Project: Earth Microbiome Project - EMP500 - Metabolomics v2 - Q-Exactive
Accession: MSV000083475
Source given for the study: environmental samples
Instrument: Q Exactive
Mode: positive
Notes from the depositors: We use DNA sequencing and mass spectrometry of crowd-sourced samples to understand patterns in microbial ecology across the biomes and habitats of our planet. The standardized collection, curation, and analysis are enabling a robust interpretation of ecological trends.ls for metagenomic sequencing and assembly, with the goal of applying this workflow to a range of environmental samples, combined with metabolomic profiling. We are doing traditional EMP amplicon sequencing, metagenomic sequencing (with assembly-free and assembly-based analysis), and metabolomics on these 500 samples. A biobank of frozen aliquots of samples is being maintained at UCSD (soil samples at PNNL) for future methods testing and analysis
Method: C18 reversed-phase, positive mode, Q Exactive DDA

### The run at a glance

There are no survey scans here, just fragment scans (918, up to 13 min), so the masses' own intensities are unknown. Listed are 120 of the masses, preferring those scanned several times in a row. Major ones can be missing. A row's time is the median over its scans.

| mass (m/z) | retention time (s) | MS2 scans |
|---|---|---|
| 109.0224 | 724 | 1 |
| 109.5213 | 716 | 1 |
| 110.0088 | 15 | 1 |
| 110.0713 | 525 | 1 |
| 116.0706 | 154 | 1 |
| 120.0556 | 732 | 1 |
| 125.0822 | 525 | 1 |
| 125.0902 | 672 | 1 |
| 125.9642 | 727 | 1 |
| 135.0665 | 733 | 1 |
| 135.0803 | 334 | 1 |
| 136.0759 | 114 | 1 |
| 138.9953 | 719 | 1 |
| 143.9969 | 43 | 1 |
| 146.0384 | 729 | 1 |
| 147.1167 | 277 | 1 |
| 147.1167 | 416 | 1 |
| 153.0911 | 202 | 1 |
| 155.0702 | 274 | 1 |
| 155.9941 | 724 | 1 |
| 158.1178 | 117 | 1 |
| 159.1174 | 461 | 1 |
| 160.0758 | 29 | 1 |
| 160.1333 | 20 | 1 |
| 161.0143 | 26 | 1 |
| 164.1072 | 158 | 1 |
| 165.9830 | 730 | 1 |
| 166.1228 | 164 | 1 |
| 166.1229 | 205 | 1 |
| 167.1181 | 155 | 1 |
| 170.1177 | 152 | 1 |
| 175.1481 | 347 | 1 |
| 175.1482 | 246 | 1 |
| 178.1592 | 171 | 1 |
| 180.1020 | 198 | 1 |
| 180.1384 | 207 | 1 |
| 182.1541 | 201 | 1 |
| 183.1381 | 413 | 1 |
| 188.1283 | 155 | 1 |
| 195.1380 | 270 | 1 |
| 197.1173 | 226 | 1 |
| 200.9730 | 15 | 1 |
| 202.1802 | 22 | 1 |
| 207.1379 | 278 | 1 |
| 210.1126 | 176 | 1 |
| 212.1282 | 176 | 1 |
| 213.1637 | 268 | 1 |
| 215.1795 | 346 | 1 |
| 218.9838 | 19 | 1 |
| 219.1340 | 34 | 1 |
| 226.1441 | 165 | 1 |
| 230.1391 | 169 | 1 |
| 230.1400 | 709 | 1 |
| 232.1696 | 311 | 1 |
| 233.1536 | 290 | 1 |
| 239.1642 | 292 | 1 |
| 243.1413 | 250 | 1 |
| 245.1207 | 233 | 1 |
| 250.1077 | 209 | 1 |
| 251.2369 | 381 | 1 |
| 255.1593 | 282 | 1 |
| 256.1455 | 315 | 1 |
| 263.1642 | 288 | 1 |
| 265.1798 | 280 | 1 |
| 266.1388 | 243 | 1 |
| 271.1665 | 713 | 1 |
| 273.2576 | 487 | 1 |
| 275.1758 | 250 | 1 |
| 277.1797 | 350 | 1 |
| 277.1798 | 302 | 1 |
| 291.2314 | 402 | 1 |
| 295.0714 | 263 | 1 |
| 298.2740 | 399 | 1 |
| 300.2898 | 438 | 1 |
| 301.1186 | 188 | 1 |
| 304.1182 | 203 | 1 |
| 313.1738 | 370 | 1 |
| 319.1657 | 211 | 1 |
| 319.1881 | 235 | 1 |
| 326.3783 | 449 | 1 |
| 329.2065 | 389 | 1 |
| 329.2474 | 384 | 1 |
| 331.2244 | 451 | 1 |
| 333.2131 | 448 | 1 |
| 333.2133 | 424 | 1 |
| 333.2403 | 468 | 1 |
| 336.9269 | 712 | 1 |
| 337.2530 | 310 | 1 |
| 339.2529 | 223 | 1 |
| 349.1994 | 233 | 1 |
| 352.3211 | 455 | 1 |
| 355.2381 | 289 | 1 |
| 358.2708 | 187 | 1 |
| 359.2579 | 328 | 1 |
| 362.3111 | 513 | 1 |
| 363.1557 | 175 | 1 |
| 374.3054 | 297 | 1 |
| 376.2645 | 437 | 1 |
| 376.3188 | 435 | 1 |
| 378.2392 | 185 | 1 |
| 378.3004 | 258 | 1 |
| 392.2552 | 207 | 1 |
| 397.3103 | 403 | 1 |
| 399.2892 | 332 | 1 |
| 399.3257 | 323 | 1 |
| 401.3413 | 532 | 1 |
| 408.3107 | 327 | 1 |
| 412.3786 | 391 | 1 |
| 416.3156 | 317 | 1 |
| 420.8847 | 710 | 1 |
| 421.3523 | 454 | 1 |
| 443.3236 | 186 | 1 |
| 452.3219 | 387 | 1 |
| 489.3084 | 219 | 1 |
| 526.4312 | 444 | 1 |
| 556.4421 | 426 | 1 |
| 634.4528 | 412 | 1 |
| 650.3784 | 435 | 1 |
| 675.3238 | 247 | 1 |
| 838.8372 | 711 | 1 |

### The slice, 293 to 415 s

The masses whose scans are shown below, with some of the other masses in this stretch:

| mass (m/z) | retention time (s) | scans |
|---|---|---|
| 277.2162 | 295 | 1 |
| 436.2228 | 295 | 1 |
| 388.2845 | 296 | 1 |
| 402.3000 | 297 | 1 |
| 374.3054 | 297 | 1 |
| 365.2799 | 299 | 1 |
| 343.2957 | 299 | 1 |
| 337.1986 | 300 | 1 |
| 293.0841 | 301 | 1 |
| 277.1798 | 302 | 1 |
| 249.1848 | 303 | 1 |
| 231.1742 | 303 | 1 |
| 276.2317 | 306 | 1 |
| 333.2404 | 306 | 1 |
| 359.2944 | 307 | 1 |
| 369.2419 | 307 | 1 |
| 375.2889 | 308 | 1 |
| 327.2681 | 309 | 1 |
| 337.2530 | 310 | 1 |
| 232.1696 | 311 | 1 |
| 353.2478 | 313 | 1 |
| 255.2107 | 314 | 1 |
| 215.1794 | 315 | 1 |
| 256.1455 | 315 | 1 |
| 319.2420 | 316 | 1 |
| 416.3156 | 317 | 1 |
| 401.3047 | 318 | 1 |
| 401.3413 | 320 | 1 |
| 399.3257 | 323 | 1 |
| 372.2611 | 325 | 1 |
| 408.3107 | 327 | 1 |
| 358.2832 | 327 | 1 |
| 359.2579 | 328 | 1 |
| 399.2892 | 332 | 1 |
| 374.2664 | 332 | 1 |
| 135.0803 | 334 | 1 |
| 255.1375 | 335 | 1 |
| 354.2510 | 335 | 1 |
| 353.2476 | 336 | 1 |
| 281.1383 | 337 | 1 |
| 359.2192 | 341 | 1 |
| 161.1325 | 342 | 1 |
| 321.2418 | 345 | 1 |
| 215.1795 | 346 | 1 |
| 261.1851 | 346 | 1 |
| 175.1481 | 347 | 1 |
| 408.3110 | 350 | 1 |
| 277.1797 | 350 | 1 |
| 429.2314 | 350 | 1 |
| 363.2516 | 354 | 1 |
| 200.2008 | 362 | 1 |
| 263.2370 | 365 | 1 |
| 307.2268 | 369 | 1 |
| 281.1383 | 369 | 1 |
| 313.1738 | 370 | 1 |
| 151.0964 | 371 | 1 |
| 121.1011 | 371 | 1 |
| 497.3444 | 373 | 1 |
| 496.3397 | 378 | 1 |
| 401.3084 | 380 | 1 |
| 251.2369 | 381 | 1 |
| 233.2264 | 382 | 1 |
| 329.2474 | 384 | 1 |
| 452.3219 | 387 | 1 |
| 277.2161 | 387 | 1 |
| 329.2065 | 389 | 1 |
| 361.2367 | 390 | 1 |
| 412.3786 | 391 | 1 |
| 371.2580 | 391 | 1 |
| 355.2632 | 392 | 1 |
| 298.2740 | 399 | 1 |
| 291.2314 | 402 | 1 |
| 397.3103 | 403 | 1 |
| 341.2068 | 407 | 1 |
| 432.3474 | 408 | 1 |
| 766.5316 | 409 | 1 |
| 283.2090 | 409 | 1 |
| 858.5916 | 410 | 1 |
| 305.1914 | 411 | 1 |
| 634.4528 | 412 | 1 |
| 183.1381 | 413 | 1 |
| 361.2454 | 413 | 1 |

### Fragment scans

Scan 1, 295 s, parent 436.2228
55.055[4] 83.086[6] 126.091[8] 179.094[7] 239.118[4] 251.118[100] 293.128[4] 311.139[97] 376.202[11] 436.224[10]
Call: Ion C25H30N3O4+, likely [M+H]+ of C25H29N3O4; structure open.
Peaks:
  83.086: C6H11+
  126.091: C7H12NO+
  239.118: C15H15N2O+
  251.118: C16H15N2O+
  311.139: C18H19N2O3+
  376.202: C23H26N3O2+
  436.224: C25H30N3O4+ (precursor)

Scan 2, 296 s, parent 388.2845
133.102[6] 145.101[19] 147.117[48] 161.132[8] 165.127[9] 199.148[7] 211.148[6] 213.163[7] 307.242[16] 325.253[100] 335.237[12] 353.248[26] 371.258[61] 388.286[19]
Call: The ion is C24H38NO3+.
Peaks:
  133.102: C10H13+
  145.101: C11H13+
  147.117: C11H15+
  161.132: C12H17+
  165.127: C11H17O+
  199.148: C15H19+
  211.148: C16H19+
  213.163: C16H21+
  307.242: C23H31+
  325.253: C23H33O+
  335.237: C24H31O+
  353.248: C24H33O2+
  371.258: C24H35O3+
  388.286: C24H38NO3+ (precursor)

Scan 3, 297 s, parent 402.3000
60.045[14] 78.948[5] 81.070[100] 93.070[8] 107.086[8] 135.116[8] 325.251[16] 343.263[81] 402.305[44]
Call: Ion formula probably C25H40NO3+.
Structure candidates for C25H39NO3 [M+H]+, most likely first:
  CC(O)c1cc(C2CCC3C4CCC5CC(C)(O)CCC5(C)C4CCC23C)no1: 17%
  CCC1CC2NC(=O)C=CC2(C)C2CCC3(C)C(C(C)CCC(=O)O)CCC3C12: 6%
  none of these: 77%
Peaks:
  60.045: C2H6NO+
  81.070: C6H9+
  93.070: C7H9+
  107.086: C8H11+
  135.116: C10H15+
  343.263: C23H35O2+

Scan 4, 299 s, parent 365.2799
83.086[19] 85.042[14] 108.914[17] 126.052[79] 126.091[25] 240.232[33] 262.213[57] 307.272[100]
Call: Small ions: 126.091 C7H12NO+, 83.086 C6H11+. No confident formula. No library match.

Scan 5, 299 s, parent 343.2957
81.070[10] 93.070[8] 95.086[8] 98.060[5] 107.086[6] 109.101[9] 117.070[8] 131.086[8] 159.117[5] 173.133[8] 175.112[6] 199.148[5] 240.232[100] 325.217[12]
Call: The ion is C19H39N2O3+.
Peaks:
  81.070: C6H9+
  93.070: C7H9+
  95.086: C7H11+
  98.060: C5H8NO+
  107.086: C8H11+
  109.101: C8H13+
  117.070: C9H9+
  131.086: C10H11+
  159.117: C12H15+
  173.133: C13H17+
  175.112: C12H15O+
  240.232: C15H30NO+

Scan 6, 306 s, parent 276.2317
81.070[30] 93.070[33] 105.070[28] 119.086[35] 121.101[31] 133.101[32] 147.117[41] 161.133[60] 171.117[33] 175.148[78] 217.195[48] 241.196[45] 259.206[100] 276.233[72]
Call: The ion is C18H30NO+.
Peaks:
  81.070: C6H9+
  93.070: C7H9+
  105.070: C8H9+
  119.086: C9H11+
  121.101: C9H13+
  133.101: C10H13+
  147.117: C11H15+
  161.133: C12H17+
  175.148: C13H19+
  217.195: C16H25+
  241.196: C18H25+
  259.206: C18H27O+
  276.233: C18H30NO+ (precursor)

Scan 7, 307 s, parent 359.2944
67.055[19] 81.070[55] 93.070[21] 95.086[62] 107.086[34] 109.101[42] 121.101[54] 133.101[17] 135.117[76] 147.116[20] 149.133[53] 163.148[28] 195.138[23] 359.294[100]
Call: The ion is C24H39O2+.
Peaks:
  67.055: C5H7+
  81.070: C6H9+
  93.070: C7H9+
  95.086: C7H11+
  107.086: C8H11+
  109.101: C8H13+
  121.101: C9H13+
  133.101: C10H13+
  135.117: C10H15+
  147.116: C11H15+
  149.133: C11H17+
  163.148: C12H19+
  195.138: C12H19O2+
  359.294: C24H39O2+ (precursor)

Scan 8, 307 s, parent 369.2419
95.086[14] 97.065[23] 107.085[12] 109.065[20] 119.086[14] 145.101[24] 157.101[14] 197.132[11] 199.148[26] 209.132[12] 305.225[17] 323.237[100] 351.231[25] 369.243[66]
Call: The ion is C24H33O3+.
Peaks:
  95.086: C7H11+
  97.065: C6H9O+
  107.085: C8H11+
  109.065: C7H9O+
  119.086: C9H11+
  145.101: C11H13+
  157.101: C12H13+
  197.132: C15H17+
  199.148: C15H19+
  209.132: C16H17+
  323.237: C23H31O+
  351.231: C24H31O2+
  369.243: C24H33O3+ (precursor)

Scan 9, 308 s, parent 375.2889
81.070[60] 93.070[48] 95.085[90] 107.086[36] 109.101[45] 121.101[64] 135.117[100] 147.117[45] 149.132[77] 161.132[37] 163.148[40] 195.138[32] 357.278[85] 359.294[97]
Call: The ion is C24H39O3+.
Peaks:
  81.070: C6H9+
  93.070: C7H9+
  95.085: C7H11+
  107.086: C8H11+
  109.101: C8H13+
  121.101: C9H13+
  135.117: C10H15+
  147.117: C11H15+
  149.132: C11H17+
  161.132: C12H17+
  163.148: C12H19+
  195.138: C12H19O2+
  357.278: C24H37O2+

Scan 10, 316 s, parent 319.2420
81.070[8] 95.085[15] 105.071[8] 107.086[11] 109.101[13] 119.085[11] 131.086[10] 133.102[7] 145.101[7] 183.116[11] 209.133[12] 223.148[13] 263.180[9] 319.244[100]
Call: Ion formula probably C24H31+.
Peaks:
  81.070: C6H9+
  95.085: C7H11+
  105.071: C8H9+
  107.086: C8H11+
  109.101: C8H13+
  119.085: C9H11+
  131.086: C10H11+
  133.102: C10H13+
  145.101: C11H13+
  183.116: C14H15+
  209.133: C16H17+
  223.148: C17H19+
  263.180: C20H23+
  319.244: C24H31+ (precursor)

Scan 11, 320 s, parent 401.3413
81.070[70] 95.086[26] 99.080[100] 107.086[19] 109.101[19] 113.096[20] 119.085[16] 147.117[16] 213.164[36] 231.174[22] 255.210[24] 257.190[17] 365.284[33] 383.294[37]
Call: Small ions: 147.117 C11H15+, 119.085 C9H11+, 113.096 C7H13O+, 109.101 C8H13+, 107.086 C8H11+, 99.080 C6H11O+, 95.086 C7H11+, 81.070 C6H9+. No confident formula. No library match.

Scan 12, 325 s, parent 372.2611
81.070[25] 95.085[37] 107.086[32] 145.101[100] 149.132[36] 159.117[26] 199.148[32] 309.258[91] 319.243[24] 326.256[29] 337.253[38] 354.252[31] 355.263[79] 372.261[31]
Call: Neutral losses: CH2O2 to 326.256. Small ions: 159.117 C12H15+, 149.132 C11H17+, 145.101 C11H13+, 107.086 C8H11+, 95.085 C7H11+, 81.070 C6H9+. No confident formula. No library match.

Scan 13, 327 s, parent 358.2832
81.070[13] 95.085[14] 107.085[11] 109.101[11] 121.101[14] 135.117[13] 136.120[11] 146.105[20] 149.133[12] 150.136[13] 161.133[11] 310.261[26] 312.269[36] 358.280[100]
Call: Small ions: 149.133 C11H17+, 135.117 C10H15+, 121.101 C9H13+, 109.101 C8H13+, 107.085 C8H11+, 95.085 C7H11+, 81.070 C6H9+. No confident formula. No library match.

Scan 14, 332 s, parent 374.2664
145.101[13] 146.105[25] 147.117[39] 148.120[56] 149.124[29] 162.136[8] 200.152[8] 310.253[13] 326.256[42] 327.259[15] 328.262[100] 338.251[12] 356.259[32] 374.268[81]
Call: Neutral losses: CH2O2 to 328.262. Small ions: 147.117 C11H15+, 145.101 C11H13+. No confident formula. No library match.

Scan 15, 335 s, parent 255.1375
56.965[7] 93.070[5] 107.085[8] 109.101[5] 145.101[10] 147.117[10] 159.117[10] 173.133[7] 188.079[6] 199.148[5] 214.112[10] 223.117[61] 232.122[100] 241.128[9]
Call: Small ions: 173.133 C13H17+, 159.117 C12H15+, 147.117 C11H15+, 145.101 C11H13+, 107.085 C8H11+. No confident formula. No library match.

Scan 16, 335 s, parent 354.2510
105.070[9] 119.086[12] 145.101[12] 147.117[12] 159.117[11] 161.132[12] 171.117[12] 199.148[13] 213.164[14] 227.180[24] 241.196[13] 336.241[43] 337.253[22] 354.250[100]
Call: Ion formula probably C24H33O2+. What was isolated is the M+1 isotope of that ion.

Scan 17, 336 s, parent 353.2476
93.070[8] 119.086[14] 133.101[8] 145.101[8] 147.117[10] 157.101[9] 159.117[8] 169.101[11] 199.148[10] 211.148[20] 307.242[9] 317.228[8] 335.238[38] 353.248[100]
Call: Ion C24H33O2+, likely [M+H-2H2O]+ of C24H36O4; structure open.
Structure candidates, most likely first:
  3,12-Diketocholanic acid, CC(CCC(=O)O)C1CCC2C3CCC4CC(=O)CCC4(C)C3CC(=O)C12C as [M+H-2H2O]+: 46%
  3-Oxo-5beta-chola-8(14),11-dien-24-oic Acid, CC(CCC(=O)O)C1CCC2=C3CCC4CC(=O)CCC4(C)C3C=CC21C as [M+H-H2O]+: 6%
  7,12-Dioxo-5beta-cholan-24-oic acid, CC(CCC(=O)O)C1CCC2C3C(=O)CC4CCCCC4(C)C3CC(=O)C12C as [M+H-2H2O]+: 3%
  none of these: 45%
Peaks:
  93.070: C7H9+
  119.086: C9H11+
  133.101: C10H13+
  145.101: C11H13+
  147.117: C11H15+
  157.101: C12H13+
  159.117: C12H15+
  169.101: C13H13+
  199.148: C15H19+
  211.148: C16H19+
  307.242: C23H31+
  335.238: C24H31O+
  353.248: C24H33O2+ (precursor)

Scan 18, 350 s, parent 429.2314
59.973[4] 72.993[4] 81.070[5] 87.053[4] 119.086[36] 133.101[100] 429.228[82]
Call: Small ions: 133.101 C10H13+, 119.086 C9H11+. No confident formula. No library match.

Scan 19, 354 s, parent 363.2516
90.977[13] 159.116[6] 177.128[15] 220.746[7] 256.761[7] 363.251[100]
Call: Ion formula probably C22H35O4+. This scan alone may not settle the call.

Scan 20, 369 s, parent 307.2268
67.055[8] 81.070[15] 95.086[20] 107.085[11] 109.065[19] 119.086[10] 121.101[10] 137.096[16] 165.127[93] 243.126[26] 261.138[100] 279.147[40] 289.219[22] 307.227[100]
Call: The ion is C19H31O3+.
Structure candidates for C19H30O3 [M+H]+, most likely first:
  Oxandrolone, CC12COC(=O)CC1CCC1C2CCC2(C)C1CCC2(C)O: 10%
  none of these: 90%
Peaks:
  67.055: C5H7+
  81.070: C6H9+
  95.086: C7H11+
  107.085: C8H11+
  109.065: C7H9O+
  119.086: C9H11+
  121.101: C9H13+
  137.096: C9H13O+
  165.127: C11H17O+
  307.227: C19H31O3+ (precursor)

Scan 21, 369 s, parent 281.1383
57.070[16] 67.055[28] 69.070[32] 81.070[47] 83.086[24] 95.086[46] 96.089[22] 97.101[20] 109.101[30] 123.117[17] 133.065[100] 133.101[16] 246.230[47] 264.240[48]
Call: Ion C15H21O5+, likely [M+H]+ of C15H20O5; structure open.
Peaks:
  57.070: C4H9+
  67.055: C5H7+
  69.070: C5H9+
  81.070: C6H9+
  83.086: C6H11+
  95.086: C7H11+
  97.101: C7H13+
  109.101: C8H13+
  123.117: C9H15+
  133.065: C9H9O+
  133.101: C10H13+

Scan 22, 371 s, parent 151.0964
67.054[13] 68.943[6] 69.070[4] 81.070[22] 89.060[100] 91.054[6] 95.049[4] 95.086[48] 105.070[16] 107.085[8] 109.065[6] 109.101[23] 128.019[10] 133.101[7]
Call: Tentatively Triethylene glycol, OCCOCCOCCO or a related isomer (C6H14O4, [M+H]+).
Structure candidates for C6H14O4 [M+H]+, most likely first:
  Triethylene glycol, OCCOCCOCCO: 45%
  none of these: 55%
Peaks:
  67.054: C5H7+
  69.070: C5H9+
  89.060: C4H9O2+

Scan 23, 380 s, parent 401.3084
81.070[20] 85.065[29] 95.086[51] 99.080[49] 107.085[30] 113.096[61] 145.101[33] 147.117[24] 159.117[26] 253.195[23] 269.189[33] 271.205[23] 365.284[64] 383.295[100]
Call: Small ions: 159.117 C12H15+, 147.117 C11H15+, 145.101 C11H13+, 113.096 C7H13O+, 107.085 C8H11+, 99.080 C6H11O+, 95.086 C7H11+, 85.065 C5H9O+, 81.070 C6H9+. No confident formula. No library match.

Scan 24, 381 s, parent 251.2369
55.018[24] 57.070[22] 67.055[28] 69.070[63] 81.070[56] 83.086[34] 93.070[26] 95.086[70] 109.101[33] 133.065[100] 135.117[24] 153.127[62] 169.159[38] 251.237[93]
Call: Ion C17H31O+, likely [M+H]+ of C17H30O; structure open.
Structure candidates for C17H30O [M+H]+, most likely first:
  CCCCCCCCC(=O)C=CC1CCCCC1 (in silico): 11%
  none of these: 89%
Peaks:
  55.018: C3H3O+
  57.070: C4H9+
  67.055: C5H7+
  69.070: C5H9+
  81.070: C6H9+
  83.086: C6H11+
  93.070: C7H9+
  95.086: C7H11+
  109.101: C8H13+
  135.117: C10H15+
  153.127: C10H17O+
  169.159: C11H21O+
  251.237: C17H31O+ (precursor)

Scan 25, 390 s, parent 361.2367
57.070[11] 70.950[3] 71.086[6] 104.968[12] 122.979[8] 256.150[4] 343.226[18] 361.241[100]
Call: Neutral losses: H2O to 343.226. Small ions: 71.086 C5H11+. No confident formula. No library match.

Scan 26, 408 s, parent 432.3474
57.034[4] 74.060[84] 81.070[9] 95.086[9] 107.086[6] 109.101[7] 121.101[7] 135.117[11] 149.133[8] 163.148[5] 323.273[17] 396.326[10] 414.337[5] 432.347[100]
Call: Tentatively CC(=O)CNC(=O)CCC(C)C1CCC2C3CCC4CC(O)CCC4(C)C3CCC12C or a related isomer (C27H45NO3, [M+H]+).
Structure candidates for C27H45NO3 [M+H]+, most likely first:
  CC(=O)CNC(=O)CCC(C)C1CCC2C3CCC4CC(O)CCC4(C)C3CCC12C: 10%
  CCC(=O)NC1CCC2(C)C(CCC3C2CCC2(C)C(C(C)CCC(=O)O)CCC32)C1 (in silico): 8%
  none of these: 82%
Peaks:
  57.034: C3H5O+
  74.060: C3H8NO+
  81.070: C6H9+
  95.086: C7H11+
  107.086: C8H11+
  109.101: C8H13+
  121.101: C9H13+
  135.117: C10H15+
  149.133: C11H17+
  163.148: C12H19+
  323.273: C24H35+
  396.326: C27H42NO+
  414.337: C27H44NO2+
  432.347: C27H46NO3+ (precursor)

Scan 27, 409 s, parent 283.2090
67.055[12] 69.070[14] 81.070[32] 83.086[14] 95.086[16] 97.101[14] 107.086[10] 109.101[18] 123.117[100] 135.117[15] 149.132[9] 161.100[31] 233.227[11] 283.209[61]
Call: Ion formula probably C17H31OS+.
Peaks:
  67.055: C5H7+
  69.070: C5H9+
  81.070: C6H9+
  83.086: C6H11+
  95.086: C7H11+
  97.101: C7H13+
  107.086: C8H11+
  109.101: C8H13+
  123.117: C9H15+
  135.117: C10H15+
  149.132: C11H17+
  161.100: C8H17OS+
  233.227: C17H29+
  283.209: C17H31OS+ (precursor)

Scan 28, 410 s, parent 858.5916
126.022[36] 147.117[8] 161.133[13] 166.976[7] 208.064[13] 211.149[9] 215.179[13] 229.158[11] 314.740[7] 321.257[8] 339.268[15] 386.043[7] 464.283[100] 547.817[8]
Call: Small ions: 161.133 C12H17+, 147.117 C11H15+. No confident formula. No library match.

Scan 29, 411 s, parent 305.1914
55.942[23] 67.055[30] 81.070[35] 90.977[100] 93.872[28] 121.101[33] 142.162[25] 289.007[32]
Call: Small ions: 121.101 C9H13+, 81.070 C6H9+, 67.055 C5H7+. No confident formula. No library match.

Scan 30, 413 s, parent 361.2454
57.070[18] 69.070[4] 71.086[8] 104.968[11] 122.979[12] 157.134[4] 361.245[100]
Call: Small ions: 157.134 C8H17N2O+, 71.086 C5H11+, 69.070 C5H9+. No confident formula. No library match.

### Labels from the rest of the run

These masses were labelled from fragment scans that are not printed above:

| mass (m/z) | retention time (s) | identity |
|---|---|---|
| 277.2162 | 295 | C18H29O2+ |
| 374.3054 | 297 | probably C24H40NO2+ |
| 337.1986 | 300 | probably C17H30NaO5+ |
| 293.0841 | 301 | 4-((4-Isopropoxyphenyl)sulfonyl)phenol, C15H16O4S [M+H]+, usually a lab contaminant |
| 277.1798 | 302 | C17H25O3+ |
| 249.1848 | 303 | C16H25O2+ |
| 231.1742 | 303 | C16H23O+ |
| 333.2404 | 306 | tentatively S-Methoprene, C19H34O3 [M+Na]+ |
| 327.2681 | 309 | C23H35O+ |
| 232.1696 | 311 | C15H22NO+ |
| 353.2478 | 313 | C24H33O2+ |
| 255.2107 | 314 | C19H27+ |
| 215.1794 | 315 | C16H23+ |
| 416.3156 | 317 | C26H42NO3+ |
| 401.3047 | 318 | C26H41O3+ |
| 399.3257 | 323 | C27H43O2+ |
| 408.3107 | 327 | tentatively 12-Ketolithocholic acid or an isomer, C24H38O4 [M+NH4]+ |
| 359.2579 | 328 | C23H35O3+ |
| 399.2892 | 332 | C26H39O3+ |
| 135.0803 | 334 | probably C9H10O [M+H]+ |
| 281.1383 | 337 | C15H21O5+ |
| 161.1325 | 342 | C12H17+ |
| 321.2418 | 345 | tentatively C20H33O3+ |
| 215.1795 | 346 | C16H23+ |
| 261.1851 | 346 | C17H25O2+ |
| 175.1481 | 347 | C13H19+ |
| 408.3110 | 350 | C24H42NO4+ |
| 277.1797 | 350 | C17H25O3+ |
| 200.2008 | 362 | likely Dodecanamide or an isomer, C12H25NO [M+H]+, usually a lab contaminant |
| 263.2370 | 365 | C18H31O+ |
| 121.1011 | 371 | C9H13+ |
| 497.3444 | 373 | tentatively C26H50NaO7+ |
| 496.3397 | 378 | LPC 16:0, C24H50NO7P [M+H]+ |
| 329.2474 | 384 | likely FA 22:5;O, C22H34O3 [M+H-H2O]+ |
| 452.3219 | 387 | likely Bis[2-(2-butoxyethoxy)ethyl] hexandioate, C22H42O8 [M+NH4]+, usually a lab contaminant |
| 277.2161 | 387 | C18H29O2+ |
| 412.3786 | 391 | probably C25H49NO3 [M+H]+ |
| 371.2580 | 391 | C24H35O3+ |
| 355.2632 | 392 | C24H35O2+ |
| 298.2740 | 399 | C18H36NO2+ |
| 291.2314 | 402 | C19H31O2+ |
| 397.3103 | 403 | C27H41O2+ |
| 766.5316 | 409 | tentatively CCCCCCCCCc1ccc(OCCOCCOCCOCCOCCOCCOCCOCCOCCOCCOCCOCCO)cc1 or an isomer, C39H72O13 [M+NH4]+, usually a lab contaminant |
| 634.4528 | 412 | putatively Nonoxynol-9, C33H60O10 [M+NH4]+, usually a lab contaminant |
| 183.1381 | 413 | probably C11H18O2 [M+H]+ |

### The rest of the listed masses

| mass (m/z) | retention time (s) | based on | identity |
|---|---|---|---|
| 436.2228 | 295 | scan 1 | probably C25H29N3O4 [M+H]+ |
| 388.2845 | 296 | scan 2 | C24H38NO3+ |
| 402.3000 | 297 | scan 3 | tentatively C25H40NO3+ |
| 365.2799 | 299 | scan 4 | unlabelled |
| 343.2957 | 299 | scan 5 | C19H39N2O3+ |
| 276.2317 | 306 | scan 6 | C18H30NO+ |
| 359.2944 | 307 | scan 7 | C24H39O2+ |
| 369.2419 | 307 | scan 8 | C24H33O3+ |
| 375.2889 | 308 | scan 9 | C24H39O3+ |
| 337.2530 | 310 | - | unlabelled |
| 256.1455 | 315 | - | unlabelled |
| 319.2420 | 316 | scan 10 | tentatively C24H31+ |
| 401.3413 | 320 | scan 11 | unlabelled |
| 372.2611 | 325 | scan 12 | unlabelled |
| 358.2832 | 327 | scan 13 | unlabelled |
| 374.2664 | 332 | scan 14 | unlabelled |
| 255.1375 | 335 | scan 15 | unlabelled |
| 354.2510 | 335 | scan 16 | perhaps an isotope peak of C24H33O2+ |
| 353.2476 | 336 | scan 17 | probably C24H36O4 [M+H-2H2O]+ |
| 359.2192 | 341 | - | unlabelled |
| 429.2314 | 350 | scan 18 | unlabelled |
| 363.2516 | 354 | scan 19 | tentatively C22H35O4+ |
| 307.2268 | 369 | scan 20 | C19H31O3+ |
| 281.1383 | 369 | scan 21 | probably C15H20O5 [M+H]+ |
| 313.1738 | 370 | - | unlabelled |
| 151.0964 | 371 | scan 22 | tentatively Triethylene glycol or an isomer, C6H14O4 [M+H]+, usually a lab contaminant |
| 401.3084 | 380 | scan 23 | unlabelled |
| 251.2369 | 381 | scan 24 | probably C17H30O [M+H]+ |
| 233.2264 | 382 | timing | probably [M+H-H2O]+ of the molecule that gives 251.2369 (C17H30O) |
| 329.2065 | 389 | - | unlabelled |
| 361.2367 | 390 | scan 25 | unlabelled |
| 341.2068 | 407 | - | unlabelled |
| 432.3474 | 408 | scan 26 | tentatively CC(=O)CNC(=O)CCC(C)C1CCC2C3CCC4CC(O)CCC4(C)C3CCC12C or an isomer, C27H45NO3 [M+H]+ |
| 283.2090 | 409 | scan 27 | tentatively C17H31OS+ |
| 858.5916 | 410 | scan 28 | unlabelled |
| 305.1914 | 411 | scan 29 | unlabelled |
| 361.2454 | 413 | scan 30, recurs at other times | unlabelled (perhaps background, or a peak's tail) |

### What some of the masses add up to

- At 381 s, 2 masses probably come from one molecule, C17H30O: 251.2369 [M+H]+ and 233.2264 [M+H-H2O]+.